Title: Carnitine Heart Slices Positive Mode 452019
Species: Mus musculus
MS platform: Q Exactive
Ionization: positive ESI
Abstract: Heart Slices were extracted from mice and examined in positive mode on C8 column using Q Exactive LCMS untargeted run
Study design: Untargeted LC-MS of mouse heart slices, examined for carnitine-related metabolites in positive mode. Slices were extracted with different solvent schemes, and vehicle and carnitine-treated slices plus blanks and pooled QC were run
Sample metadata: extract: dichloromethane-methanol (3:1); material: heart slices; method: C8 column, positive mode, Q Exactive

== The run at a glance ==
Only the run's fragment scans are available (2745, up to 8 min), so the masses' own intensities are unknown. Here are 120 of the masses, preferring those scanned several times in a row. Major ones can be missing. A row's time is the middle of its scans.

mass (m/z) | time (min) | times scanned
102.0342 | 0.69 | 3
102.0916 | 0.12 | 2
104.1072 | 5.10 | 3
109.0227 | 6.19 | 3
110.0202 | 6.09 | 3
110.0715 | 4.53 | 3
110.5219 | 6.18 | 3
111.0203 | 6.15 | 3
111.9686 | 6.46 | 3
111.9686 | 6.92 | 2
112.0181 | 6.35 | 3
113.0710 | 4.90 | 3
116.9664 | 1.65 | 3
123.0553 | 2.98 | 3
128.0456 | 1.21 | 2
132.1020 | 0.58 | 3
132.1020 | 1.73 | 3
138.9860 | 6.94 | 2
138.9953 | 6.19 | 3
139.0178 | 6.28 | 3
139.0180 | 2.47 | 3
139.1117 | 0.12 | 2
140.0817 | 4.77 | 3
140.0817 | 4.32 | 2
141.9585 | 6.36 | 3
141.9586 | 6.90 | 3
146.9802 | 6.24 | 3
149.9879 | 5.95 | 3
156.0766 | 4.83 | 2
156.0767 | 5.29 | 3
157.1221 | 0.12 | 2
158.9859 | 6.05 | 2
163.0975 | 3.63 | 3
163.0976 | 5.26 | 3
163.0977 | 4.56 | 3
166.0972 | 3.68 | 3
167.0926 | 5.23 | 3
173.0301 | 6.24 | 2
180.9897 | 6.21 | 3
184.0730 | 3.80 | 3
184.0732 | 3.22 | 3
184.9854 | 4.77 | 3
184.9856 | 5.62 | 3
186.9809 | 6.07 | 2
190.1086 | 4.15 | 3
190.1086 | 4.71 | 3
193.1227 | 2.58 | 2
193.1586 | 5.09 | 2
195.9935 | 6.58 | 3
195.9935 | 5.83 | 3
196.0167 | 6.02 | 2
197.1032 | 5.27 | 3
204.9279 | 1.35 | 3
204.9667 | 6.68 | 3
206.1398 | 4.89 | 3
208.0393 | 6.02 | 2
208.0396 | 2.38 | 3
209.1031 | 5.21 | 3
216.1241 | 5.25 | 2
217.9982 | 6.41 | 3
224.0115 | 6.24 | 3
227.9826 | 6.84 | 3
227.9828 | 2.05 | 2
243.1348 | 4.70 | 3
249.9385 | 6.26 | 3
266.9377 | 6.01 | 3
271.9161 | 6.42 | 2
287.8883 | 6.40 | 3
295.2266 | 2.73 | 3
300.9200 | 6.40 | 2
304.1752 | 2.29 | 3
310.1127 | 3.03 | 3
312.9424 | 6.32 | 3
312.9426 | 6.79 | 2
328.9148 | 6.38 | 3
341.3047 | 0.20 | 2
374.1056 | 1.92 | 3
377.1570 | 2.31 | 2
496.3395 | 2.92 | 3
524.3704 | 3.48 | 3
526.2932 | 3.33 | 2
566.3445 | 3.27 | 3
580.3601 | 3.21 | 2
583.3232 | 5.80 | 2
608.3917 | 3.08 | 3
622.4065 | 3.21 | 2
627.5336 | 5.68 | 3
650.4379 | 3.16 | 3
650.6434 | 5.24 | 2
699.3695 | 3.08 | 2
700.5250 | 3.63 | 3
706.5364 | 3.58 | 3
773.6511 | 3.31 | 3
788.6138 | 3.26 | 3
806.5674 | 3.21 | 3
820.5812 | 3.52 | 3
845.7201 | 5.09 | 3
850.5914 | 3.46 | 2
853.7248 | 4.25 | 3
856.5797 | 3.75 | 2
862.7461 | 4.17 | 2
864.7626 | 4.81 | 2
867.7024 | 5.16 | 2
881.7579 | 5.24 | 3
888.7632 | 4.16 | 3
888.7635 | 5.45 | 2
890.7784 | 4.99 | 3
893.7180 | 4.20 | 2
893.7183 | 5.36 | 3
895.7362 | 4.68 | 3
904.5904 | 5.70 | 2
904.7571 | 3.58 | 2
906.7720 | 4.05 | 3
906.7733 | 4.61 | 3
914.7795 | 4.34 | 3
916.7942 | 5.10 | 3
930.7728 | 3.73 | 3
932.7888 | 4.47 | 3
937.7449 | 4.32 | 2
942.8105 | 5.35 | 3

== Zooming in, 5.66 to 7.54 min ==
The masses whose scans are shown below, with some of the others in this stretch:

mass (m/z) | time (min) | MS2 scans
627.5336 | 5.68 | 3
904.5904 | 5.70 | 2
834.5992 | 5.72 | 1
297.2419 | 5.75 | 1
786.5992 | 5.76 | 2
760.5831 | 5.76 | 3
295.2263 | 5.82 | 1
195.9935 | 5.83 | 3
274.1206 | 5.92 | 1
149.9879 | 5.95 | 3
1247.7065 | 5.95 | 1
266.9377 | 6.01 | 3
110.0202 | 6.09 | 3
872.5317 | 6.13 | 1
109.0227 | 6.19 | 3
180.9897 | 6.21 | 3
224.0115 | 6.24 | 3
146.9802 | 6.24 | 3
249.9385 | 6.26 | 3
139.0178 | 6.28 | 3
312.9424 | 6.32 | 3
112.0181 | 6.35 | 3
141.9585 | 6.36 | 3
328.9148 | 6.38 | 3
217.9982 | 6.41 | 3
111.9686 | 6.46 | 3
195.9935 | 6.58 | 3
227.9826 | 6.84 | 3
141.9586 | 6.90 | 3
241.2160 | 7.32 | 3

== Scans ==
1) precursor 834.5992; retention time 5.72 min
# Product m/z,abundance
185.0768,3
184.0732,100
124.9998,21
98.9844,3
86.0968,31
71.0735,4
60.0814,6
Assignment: PC 40:6, C48H84NO8P, [M+H]+; phosphatidylcholine by its class-specific fragments.

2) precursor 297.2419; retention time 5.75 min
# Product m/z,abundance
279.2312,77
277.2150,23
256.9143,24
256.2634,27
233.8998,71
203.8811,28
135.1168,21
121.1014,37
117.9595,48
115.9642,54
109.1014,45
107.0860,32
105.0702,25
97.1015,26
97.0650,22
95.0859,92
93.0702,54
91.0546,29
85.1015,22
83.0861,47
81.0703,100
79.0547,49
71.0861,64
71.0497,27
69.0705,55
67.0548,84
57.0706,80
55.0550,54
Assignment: The ion is C18H33O3+. Estimated probability 1.00.

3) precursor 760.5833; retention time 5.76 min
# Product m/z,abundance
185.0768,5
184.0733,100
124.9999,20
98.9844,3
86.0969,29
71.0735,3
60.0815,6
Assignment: Level 3: PC 34:1 | C42H82NO8P | [M+H]+.

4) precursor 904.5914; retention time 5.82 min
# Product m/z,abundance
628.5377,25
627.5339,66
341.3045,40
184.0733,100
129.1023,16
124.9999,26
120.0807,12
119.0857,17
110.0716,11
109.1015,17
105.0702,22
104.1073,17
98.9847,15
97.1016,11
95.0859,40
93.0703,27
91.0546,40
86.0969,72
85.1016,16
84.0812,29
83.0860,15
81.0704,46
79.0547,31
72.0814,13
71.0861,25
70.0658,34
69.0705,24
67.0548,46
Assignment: Best ion formula, uncertain: C47H87NO13P+. Another ion of the same compound would help confirm this. Estimated probability 0.65.

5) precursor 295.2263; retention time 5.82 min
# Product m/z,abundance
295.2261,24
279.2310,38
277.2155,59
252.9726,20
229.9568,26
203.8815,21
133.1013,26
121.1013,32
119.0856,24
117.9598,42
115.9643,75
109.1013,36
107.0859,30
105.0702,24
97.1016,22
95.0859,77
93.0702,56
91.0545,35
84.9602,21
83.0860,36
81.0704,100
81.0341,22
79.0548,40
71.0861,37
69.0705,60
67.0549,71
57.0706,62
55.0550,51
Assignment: Fragments: 95.0859 C7H11+, 81.0704 C6H9+, 67.0549 C5H7+. The ion is C18H31O3+. Estimated probability 1.00.

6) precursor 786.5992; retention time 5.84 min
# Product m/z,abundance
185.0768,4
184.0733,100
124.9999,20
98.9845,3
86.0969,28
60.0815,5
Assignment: Lipid: PC 36:2 (C44H84NO8P, [M+H]+).

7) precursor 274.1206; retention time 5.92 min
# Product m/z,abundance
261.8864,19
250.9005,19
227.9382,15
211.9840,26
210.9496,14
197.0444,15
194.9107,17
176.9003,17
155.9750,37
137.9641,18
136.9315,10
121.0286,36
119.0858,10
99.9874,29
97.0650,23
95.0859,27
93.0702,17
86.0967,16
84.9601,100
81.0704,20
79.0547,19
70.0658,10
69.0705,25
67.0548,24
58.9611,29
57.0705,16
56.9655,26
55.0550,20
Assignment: Fragments with one fitting formula: 97.0650 C6H9O+, 95.0859 C7H11+, 81.0704 C6H9+, 69.0705 C5H9+, 67.0548 C5H7+. No formula scored well. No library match.

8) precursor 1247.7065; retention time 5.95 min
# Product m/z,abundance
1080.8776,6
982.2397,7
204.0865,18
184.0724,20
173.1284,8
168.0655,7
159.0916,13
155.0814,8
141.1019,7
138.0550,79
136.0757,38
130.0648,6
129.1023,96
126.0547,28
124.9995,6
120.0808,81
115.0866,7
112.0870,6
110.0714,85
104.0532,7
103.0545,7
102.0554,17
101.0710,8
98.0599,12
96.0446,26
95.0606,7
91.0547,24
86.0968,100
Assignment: Fragments with one fitting formula: 120.0808 C8H10N+, 110.0714 C5H8N3+, 96.0446 C5H6NO+, 91.0547 C7H7+, 86.0968 C5H12N+. Commonly read as 120.0808 (phenylalanine immonium), 110.0714 (histidine immonium), 91.0547 (benzyl or tropylium), though other structures fit. No formula scored well. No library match.

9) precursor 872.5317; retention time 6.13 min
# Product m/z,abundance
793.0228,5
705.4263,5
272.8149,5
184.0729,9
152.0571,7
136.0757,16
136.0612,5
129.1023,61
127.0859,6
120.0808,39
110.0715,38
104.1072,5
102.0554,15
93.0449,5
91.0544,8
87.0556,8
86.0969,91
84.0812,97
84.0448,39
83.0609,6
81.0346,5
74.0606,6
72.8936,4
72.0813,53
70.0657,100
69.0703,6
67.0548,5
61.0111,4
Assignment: Fragments with one fitting formula: 120.0808 C8H10N+, 86.0969 C5H12N+, 84.0812 C5H10N+, 72.0813 C4H10N+, 70.0657 C4H8N+. Commonly read as 120.0808 (phenylalanine immonium), 84.0812 (lysine or pipecolate immonium), 70.0657 (proline immonium), though other structures fit. No formula scored well. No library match.

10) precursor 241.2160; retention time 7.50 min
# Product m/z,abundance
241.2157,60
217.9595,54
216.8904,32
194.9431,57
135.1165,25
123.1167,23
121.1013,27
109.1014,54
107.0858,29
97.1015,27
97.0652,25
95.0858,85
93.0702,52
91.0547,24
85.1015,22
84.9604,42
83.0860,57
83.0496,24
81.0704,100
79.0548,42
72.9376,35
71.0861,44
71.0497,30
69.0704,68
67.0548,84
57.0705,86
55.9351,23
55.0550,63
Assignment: Tentatively the lipid FA 15:1 (C15H28O2, [M+H]+). Estimated probability 0.58.

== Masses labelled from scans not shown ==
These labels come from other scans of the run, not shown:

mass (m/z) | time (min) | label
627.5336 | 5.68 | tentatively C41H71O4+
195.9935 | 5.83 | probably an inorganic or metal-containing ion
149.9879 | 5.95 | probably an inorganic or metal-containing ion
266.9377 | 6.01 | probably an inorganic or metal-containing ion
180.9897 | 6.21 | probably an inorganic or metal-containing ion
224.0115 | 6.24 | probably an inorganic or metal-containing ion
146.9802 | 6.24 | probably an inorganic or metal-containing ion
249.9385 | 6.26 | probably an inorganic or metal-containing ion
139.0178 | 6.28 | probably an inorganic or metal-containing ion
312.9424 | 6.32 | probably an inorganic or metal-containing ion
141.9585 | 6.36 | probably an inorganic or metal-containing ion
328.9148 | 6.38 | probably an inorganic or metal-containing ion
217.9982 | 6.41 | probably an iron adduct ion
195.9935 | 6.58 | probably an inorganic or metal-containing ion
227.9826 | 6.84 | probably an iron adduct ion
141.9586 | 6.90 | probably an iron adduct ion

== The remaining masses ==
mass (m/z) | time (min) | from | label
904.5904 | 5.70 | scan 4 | tentatively C47H87NO13P+
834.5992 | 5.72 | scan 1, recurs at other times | PC 40:6, C48H84NO8P [M+H]+ (perhaps background, or a peak's tail)
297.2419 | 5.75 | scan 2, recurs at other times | C18H33O3+ (perhaps background, or a peak's tail)
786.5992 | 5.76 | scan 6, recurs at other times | PC 36:2, C44H84NO8P [M+H]+ (perhaps background, or a peak's tail)
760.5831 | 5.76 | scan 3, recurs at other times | PC 34:1, C42H82NO8P [M+H]+ (perhaps background, or a peak's tail)
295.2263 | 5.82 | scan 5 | C18H31O3+
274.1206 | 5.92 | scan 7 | unassigned
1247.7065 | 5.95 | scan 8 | unassigned
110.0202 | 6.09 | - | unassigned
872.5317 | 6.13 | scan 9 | unassigned
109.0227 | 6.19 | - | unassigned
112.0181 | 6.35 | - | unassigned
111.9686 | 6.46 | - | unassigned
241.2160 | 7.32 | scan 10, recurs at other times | tentatively FA 15:1, C15H28O2 [M+H]+ (perhaps background, or a peak's tail)